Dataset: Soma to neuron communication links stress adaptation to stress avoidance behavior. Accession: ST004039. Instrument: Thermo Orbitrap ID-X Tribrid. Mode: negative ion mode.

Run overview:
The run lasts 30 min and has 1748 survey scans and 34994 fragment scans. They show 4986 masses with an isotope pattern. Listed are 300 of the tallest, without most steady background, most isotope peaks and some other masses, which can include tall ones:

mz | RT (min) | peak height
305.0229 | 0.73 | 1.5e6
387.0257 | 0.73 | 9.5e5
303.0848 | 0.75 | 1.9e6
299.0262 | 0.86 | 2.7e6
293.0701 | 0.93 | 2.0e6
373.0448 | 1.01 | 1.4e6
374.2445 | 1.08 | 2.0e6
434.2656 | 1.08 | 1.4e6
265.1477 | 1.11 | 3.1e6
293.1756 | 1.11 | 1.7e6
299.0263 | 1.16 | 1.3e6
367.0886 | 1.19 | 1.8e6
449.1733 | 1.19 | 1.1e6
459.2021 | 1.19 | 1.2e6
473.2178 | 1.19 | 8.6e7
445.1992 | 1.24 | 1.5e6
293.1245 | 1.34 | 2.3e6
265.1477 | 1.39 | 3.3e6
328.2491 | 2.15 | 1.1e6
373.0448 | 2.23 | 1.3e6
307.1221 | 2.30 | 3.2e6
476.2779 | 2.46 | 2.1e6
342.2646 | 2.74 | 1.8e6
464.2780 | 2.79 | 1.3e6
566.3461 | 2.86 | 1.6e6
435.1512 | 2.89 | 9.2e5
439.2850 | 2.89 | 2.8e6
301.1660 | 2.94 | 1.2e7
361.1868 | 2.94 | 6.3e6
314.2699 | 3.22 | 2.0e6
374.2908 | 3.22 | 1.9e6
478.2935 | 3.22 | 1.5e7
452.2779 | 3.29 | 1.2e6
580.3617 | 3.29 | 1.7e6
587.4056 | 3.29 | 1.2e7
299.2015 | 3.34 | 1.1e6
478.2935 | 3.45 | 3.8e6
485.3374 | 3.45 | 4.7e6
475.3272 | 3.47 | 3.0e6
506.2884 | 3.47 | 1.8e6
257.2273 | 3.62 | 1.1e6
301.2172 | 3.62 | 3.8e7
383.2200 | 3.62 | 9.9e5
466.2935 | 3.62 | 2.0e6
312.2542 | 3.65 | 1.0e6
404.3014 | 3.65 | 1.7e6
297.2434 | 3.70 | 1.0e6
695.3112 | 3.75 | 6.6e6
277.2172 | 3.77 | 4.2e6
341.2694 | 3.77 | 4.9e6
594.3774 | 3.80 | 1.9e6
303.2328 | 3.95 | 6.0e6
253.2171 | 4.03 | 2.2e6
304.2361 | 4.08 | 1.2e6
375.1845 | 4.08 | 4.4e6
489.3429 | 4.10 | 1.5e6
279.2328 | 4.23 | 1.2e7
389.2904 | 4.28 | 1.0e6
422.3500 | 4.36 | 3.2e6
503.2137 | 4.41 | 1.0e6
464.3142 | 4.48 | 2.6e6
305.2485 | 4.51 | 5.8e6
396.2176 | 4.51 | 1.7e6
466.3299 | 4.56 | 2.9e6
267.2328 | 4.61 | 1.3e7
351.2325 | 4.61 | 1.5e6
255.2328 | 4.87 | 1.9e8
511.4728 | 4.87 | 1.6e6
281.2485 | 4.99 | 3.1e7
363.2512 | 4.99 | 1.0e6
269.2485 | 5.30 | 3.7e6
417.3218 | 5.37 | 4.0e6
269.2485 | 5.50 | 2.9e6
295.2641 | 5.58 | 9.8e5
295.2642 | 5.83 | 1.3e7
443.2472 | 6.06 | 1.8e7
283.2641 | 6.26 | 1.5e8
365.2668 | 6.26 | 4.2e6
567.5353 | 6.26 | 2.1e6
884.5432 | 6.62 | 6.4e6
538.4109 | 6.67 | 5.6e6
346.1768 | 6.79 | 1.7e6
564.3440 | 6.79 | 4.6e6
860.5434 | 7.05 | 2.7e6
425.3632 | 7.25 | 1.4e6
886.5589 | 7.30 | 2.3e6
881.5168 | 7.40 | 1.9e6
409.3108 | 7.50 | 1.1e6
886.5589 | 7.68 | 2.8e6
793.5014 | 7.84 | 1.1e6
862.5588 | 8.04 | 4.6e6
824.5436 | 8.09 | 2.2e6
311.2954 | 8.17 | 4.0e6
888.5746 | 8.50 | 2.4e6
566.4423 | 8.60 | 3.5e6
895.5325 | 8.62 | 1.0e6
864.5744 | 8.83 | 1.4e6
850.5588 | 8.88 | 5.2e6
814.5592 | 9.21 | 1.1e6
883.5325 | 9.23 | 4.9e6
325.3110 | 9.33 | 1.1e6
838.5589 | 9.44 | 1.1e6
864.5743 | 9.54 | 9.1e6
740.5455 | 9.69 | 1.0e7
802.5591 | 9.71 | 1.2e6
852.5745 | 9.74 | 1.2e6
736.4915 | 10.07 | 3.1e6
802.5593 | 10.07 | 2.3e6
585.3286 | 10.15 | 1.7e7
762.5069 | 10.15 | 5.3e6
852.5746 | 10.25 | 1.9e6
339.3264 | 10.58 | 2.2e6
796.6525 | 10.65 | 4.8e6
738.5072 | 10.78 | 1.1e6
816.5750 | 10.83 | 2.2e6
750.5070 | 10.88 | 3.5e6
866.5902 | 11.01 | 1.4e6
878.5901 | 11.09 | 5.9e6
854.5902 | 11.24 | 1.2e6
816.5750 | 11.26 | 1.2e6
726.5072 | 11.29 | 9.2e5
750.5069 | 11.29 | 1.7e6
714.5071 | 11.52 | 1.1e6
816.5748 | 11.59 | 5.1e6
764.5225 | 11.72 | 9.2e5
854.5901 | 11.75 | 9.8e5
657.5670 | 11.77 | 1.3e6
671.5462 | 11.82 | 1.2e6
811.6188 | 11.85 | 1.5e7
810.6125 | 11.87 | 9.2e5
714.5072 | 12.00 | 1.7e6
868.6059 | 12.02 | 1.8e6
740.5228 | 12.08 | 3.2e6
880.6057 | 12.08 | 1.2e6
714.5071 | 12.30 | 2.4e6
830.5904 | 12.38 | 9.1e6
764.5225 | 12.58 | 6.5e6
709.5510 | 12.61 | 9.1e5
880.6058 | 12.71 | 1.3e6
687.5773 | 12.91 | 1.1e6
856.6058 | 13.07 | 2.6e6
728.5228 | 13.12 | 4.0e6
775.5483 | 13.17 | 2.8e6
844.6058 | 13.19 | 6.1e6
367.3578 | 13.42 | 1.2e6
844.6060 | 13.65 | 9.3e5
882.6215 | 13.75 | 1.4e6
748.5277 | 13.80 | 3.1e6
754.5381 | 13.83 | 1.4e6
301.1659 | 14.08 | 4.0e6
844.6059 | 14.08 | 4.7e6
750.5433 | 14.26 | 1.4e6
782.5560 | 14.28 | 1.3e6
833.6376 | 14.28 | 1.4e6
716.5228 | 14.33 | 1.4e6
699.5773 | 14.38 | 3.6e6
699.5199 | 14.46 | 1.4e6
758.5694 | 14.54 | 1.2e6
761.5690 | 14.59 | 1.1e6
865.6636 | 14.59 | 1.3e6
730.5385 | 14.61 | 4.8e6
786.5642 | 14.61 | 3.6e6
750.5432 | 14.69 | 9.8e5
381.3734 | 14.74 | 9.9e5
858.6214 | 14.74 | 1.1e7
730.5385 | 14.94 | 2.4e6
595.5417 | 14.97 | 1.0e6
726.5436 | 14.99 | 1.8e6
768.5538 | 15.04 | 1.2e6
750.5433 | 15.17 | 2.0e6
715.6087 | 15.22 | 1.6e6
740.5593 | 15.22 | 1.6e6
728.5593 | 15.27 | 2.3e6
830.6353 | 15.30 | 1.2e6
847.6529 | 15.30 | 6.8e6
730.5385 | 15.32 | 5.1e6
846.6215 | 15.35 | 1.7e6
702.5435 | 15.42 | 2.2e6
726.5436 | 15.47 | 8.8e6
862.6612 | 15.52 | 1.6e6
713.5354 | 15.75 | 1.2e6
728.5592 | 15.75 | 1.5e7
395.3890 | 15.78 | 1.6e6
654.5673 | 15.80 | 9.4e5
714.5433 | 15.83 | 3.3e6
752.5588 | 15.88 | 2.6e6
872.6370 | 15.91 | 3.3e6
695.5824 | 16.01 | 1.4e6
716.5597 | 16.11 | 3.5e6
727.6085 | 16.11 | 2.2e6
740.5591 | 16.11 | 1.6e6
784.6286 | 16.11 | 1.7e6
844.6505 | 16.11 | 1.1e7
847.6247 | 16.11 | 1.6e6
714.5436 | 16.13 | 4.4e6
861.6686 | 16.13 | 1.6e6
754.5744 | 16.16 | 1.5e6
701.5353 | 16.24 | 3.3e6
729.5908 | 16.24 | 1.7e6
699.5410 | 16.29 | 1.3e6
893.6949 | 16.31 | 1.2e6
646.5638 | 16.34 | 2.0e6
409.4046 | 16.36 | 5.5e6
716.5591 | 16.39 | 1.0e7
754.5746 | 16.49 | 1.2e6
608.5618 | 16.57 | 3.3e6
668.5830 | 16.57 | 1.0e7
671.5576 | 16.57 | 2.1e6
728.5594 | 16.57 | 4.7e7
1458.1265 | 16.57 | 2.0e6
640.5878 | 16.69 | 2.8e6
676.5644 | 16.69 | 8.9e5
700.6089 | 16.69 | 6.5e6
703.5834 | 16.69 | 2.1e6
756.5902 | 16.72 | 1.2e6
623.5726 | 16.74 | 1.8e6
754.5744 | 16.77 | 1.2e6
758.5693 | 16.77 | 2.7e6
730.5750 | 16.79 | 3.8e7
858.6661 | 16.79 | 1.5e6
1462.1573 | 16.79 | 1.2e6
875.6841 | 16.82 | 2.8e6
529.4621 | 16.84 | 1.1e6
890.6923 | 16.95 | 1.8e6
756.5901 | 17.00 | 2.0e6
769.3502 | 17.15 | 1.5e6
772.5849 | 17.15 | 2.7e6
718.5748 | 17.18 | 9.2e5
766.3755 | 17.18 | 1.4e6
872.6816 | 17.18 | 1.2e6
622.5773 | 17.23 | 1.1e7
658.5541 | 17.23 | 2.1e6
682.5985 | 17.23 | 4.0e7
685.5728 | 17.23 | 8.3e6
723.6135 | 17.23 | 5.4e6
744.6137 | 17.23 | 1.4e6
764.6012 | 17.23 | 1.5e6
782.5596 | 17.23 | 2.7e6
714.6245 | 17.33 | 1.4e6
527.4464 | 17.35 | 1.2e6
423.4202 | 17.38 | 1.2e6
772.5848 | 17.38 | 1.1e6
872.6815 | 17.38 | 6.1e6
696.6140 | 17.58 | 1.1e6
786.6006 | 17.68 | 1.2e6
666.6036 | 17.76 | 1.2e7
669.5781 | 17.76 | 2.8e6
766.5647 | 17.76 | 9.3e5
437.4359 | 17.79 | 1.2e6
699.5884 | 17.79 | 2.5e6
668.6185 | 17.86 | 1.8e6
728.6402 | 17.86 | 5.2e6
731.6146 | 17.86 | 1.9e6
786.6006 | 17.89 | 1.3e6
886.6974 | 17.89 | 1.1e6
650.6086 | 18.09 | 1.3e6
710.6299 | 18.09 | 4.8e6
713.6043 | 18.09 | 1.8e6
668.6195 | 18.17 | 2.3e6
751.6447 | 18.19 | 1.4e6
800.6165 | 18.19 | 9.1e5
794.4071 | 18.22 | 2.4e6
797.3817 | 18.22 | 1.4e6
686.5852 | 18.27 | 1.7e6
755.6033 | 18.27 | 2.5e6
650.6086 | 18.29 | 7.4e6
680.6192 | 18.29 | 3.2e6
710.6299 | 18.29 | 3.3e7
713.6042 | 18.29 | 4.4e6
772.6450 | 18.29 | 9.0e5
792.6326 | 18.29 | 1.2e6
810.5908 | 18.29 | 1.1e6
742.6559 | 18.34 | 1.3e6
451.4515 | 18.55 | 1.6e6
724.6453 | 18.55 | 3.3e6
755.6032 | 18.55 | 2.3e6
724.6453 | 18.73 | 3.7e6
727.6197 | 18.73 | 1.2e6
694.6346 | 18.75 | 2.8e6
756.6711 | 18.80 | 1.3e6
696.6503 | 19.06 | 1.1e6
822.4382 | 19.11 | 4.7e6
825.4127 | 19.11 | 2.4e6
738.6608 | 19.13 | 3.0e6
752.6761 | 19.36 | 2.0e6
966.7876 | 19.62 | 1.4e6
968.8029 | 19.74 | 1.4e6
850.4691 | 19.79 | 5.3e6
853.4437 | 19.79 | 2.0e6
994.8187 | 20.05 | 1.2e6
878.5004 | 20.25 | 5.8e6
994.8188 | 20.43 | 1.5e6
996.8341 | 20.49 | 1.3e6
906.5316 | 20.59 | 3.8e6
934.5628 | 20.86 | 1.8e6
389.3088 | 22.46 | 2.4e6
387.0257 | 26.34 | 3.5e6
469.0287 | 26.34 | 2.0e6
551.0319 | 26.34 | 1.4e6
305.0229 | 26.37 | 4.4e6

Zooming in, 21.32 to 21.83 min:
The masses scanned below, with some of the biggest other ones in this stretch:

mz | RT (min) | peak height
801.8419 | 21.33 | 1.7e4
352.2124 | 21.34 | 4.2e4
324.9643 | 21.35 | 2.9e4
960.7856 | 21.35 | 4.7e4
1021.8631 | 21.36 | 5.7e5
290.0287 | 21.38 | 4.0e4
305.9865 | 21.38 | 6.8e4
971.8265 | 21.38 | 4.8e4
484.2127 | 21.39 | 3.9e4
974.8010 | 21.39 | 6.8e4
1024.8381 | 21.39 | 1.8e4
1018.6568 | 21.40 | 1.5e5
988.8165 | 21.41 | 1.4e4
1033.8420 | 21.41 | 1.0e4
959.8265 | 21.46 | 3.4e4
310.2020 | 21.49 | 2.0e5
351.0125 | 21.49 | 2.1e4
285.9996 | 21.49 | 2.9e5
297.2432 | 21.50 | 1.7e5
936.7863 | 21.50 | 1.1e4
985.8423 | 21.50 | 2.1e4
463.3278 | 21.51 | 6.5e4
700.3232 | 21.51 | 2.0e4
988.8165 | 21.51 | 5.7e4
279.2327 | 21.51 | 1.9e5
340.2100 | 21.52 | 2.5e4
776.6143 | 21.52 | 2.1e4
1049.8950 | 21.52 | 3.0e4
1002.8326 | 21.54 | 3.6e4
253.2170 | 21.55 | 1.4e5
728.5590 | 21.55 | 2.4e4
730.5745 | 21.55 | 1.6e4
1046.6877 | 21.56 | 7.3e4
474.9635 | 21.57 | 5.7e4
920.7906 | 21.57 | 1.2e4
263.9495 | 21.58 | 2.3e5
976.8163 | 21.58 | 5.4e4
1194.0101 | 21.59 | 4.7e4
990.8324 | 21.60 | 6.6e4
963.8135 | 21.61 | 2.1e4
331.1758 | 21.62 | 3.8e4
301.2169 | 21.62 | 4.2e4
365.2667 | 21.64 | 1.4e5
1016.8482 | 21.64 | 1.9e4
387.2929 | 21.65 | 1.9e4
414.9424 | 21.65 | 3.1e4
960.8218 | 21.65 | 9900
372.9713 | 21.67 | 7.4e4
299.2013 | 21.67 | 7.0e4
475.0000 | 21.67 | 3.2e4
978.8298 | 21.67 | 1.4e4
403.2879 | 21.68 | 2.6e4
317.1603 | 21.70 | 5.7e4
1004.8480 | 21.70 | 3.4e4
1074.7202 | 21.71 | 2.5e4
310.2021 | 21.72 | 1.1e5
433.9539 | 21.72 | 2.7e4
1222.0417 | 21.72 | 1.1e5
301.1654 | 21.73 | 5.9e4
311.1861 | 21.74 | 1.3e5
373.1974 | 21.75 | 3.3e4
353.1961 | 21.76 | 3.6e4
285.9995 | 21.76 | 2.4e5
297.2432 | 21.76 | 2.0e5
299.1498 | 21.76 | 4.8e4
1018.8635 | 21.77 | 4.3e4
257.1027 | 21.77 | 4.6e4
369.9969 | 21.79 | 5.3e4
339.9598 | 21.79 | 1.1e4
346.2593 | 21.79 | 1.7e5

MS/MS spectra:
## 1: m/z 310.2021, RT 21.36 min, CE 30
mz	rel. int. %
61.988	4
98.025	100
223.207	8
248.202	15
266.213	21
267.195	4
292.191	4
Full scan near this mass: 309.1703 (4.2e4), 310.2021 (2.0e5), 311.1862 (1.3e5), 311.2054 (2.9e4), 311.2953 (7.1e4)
Likely formula C17H29NO4 ([M-H]-, ion C17H28NO4-).
Assigned peaks: 98.025 = C4H4NO2-; 223.207 = C15H27O- (C2HNO3 lost); 248.202 = C16H26NO- (CH2O3 lost); 266.213 = C16H28NO2- (CO2 lost)

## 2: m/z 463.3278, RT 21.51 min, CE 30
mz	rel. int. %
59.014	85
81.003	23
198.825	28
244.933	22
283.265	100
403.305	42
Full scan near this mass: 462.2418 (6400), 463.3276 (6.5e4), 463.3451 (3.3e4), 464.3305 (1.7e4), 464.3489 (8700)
Best ion formula, uncertain: C24H47O8-. A better scan would help confirm this.

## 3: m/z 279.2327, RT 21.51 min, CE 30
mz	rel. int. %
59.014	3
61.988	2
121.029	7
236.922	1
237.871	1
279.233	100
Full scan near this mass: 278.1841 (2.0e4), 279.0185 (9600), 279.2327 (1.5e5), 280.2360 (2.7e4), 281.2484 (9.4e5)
The ion is C18H31O2-.

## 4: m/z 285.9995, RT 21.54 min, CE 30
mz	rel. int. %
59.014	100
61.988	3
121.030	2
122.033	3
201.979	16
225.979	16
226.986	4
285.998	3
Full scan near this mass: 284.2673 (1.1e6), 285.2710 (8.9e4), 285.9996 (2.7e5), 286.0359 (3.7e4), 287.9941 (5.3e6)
Mass differences fit C2H4O2 to 225.979. Ranked ion formulas (unconfirmed): C5H10N3O7P2- 0.26; C6H10ClN3O6P- 0.17; C7H10Cl2N3O5- 0.10.

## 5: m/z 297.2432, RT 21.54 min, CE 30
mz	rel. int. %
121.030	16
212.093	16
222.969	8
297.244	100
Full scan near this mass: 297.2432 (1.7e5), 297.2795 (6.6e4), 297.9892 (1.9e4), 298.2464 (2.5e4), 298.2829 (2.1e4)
Best ion formula, uncertain: C18H33O3-.

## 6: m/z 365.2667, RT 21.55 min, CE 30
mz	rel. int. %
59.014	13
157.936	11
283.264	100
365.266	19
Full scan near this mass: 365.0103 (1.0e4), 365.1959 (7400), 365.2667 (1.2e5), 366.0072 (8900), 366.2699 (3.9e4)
Best ion formula, uncertain: C20H38NaO4-. Another ion of the same compound would help confirm this.
Assigned peaks: 59.014 = C2H3O2-; 283.264 = C18H35O2- (C2H3NaO2 lost); 365.266 = C20H38NaO4- (precursor)

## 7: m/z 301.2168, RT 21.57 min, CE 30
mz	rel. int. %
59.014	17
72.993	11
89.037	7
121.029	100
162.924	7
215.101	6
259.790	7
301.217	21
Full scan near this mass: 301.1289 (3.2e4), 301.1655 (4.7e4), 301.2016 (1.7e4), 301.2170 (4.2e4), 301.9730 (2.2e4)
Likely formula C20H30O2 ([M-H]-, ion C20H29O2-).
Assigned peaks: 59.014 = C2H3O2-; 121.029 = C7H5O2-; 301.217 = C20H29O2- (precursor)

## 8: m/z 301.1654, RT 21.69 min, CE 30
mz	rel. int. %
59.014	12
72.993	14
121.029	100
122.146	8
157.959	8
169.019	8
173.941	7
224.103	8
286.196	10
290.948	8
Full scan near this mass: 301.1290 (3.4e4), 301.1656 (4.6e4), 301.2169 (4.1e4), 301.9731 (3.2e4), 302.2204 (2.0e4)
Best ion formula, uncertain: C15H25O6-. A better scan would help confirm this. The spectrum may be mixed.
Assigned peaks: 59.014 = C2H3O2-; 72.993 = C2HO3-; 121.029 = C7H5O2-

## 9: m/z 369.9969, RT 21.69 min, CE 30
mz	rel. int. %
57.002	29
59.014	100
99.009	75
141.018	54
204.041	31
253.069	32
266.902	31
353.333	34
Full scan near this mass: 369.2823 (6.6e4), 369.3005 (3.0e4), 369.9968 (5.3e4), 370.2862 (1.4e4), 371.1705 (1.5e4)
Best ion formula, uncertain: C13H6F6NO3S-. A better scan would help confirm this. The spectrum may be mixed.
Ranked candidates for C13H7F6NO3S [M-H]-: Batabulin, COc1ccc(NS(=O)(=O)c2c(F)c(F)c(F)c(F)c2F)cc1F 0.26; none of these 0.74
Assigned peaks: 59.014 = C2H3O2-

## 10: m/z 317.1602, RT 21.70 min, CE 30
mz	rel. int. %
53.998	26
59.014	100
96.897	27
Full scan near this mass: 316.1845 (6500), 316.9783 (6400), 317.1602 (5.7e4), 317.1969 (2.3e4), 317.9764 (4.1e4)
Best ion formula, uncertain: C15H25O7-.
Assigned peaks: 59.014 = C2H3O2-

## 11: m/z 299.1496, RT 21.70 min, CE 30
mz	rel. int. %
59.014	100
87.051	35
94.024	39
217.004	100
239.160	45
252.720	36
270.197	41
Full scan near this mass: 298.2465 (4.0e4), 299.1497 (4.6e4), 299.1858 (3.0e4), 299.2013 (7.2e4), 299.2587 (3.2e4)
Best ion formula, uncertain: C15H23O6-. A better scan would help confirm this. The spectrum may be mixed.

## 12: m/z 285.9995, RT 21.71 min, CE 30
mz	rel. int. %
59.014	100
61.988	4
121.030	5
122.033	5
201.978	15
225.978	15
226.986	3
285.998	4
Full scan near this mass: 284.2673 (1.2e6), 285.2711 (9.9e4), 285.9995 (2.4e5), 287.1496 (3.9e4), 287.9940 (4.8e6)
Mass differences fit C2H4O2 to 225.978. Ranked ion formulas (unconfirmed): C11H6F2NO4S- 0.17.

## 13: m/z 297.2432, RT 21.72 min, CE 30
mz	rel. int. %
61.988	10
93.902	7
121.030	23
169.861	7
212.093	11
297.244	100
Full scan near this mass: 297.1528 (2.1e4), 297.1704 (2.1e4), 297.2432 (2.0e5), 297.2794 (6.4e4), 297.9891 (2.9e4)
Best ion formula, uncertain: C18H33O3-. A better scan would help confirm this.

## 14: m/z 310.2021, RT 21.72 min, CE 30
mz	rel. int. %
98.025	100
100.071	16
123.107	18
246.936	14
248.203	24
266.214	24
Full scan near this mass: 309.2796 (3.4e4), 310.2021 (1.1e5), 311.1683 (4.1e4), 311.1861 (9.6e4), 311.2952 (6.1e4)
The ion is C17H28NO4-. A better scan would help confirm this.
Assigned peaks: 98.025 = C4H4NO2-

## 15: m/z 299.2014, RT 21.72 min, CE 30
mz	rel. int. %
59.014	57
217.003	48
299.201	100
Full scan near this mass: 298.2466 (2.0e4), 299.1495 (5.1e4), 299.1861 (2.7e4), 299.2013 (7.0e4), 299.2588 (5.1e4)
The ion is C20H27O2-. A better scan would help confirm this. The spectrum may be mixed.
Assigned peaks: 59.014 = C2H3O2-; 299.201 = C20H27O2- (precursor)

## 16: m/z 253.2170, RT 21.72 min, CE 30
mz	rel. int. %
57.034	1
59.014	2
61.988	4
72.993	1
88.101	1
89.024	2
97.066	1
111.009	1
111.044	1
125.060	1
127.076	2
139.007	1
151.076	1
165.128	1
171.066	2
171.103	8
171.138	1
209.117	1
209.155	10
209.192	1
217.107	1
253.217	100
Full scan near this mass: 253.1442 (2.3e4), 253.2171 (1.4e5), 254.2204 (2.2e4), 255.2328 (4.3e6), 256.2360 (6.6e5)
The ion is C16H29O2-.

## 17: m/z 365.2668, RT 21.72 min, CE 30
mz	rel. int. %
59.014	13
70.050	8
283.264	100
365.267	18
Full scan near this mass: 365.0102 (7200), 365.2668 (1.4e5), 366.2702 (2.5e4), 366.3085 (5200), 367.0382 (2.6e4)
Best ion formula, uncertain: C20H38NaO4-. Another ion of the same compound would help confirm this.
Assigned peaks: 59.014 = C2H3O2-; 283.264 = C18H35O2- (C2H3NaO2 lost); 365.267 = C20H38NaO4- (precursor)

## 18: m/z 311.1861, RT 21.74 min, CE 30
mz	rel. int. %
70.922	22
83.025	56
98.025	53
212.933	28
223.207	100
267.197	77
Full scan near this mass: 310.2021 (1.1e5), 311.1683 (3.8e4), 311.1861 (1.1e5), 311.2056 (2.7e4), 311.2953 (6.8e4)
Likely formula C17H28O5 ([M-H]-, ion C17H27O5-). A better scan would help confirm this. The spectrum may be mixed.
Ranked candidates for C17H28O5 [M-H]-: COC(C)(C)CCCC(C)CC=C(C(=O)O)C(C)=CC(=O)O 0.39; 5-oxo-2-(1-oxododecan-2-yl)oxolane-2-carboxylic acid, CCCCCCCCCCC(C=O)C1(C(=O)O)CCC(=O)O1 0.12; none of these 0.49
Assigned peaks: 223.207 = C15H27O- (C2O4 lost); 267.197 = C16H27O3- (CO2 lost)

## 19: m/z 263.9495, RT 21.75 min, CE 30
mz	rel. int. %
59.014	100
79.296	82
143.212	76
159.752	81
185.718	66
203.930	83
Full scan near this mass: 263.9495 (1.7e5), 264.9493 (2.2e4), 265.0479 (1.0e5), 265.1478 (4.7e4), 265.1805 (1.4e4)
Reads as inorganic or metal-containing ion. A better scan would help confirm this.

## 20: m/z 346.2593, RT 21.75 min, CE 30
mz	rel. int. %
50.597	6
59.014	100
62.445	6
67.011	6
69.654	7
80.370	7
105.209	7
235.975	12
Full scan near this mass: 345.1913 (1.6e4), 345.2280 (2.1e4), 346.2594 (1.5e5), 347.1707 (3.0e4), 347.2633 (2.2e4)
The ion is C18H36NO5-.
Assigned peaks: 59.014 = C2H3O2-

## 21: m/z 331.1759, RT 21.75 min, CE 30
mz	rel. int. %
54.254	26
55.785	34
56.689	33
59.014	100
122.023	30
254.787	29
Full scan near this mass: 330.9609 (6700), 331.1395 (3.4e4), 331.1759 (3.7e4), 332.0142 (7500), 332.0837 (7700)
Best ion formula, uncertain: C16H27O7-. The spectrum may be mixed.
Assigned peaks: 59.014 = C2H3O2-

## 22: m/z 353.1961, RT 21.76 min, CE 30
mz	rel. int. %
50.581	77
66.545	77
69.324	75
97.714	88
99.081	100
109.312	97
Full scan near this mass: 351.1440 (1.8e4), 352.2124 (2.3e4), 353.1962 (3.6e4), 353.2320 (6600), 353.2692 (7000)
Best ion formula, uncertain: C19H29O6-. A better scan would help confirm this. Much of the strong signal is not assigned to this ion.

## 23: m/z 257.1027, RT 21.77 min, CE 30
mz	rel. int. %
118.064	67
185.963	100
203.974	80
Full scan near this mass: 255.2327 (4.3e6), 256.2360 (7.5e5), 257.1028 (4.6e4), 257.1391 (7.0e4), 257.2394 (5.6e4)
Best ion formula, uncertain: C12H17O6-. The spectrum may be mixed.

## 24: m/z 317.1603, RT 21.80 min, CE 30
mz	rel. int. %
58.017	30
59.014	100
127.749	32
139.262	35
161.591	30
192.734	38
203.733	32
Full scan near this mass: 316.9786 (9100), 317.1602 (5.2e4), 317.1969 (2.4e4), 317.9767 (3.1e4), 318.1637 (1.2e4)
Best ion formula, uncertain: C15H25O7-. A better scan would help confirm this. Much of the strong signal is not assigned to this ion.

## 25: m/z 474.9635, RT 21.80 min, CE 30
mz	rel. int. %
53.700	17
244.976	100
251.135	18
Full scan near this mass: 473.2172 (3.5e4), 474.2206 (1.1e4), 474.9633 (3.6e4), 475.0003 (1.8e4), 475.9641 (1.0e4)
Reads as inorganic or metal-containing ion. A better scan would help confirm this.

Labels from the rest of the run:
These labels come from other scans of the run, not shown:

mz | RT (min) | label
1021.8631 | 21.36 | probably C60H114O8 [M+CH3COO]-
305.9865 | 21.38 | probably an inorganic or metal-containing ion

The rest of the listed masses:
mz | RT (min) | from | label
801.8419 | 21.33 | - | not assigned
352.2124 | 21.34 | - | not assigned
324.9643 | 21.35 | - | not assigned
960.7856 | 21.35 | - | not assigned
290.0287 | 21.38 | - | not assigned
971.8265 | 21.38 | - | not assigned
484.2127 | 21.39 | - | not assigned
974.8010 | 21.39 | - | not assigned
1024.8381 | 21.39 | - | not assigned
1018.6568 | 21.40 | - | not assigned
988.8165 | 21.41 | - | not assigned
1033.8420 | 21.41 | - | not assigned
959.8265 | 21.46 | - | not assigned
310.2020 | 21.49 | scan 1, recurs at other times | probably C17H29NO4 [M-H]- (perhaps background, or a peak's tail)
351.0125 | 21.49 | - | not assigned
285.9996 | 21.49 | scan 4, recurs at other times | not assigned (perhaps background, or a peak's tail)
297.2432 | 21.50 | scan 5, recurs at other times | tentatively C18H33O3- (perhaps background, or a peak's tail)
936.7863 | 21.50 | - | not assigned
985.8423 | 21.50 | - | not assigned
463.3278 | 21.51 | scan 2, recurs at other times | tentatively C24H47O8- (perhaps background, or a peak's tail)
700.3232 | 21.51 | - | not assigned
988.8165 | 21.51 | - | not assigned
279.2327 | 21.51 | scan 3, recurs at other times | probably C18H31O2- (perhaps background, or a peak's tail)
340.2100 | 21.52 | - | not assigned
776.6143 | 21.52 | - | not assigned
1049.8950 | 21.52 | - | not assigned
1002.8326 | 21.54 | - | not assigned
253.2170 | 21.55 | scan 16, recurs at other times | probably C16H29O2- (perhaps background, or a peak's tail)
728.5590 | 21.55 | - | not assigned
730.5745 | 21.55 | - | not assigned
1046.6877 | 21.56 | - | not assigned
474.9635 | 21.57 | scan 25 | probably an inorganic or metal-containing ion
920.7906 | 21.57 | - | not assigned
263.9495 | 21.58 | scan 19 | probably an inorganic or metal-containing ion
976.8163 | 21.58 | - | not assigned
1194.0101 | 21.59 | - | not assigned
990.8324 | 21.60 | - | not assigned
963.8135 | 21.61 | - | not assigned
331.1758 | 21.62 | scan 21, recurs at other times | tentatively C16H27O7- (the spectrum may be mixed) (perhaps background, or a peak's tail)
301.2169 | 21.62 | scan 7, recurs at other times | probably C20H30O2 [M-H]- (perhaps background, or a peak's tail)
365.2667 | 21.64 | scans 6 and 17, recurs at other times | tentatively C20H38NaO4- (perhaps background, or a peak's tail)
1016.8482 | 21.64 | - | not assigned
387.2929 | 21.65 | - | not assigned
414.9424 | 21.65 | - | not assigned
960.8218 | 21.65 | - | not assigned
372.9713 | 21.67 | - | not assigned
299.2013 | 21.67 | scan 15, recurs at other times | probably C20H27O2- (the spectrum may be mixed) (perhaps background, or a peak's tail)
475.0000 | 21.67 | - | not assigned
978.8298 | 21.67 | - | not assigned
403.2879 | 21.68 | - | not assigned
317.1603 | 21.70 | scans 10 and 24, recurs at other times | tentatively C15H25O7- (perhaps background, or a peak's tail)
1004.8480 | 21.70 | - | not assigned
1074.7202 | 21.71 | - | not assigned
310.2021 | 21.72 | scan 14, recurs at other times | probably C17H28NO4- (perhaps background, or a peak's tail)
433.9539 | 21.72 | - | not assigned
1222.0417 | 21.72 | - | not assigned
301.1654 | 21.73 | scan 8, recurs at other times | tentatively C15H25O6- (the spectrum may be mixed) (perhaps background, or a peak's tail)
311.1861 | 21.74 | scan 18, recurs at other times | probably C17H28O5 [M-H]- (the spectrum may be mixed) (perhaps background, or a peak's tail)
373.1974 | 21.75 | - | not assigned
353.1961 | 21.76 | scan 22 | tentatively C19H29O6- (the spectrum may be mixed)
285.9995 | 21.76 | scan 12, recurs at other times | not assigned (perhaps background, or a peak's tail)
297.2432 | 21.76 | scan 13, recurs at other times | tentatively C18H33O3- (perhaps background, or a peak's tail)
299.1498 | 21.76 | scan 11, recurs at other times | tentatively C15H23O6- (the spectrum may be mixed) (perhaps background, or a peak's tail)
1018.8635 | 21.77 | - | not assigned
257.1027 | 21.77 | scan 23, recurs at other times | tentatively C12H17O6- (the spectrum may be mixed) (perhaps background, or a peak's tail)
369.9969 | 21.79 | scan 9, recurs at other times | tentatively C13H6F6NO3S- (the spectrum may be mixed) (perhaps background, or a peak's tail)
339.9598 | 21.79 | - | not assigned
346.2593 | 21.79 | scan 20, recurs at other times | C18H36NO5- (perhaps background, or a peak's tail)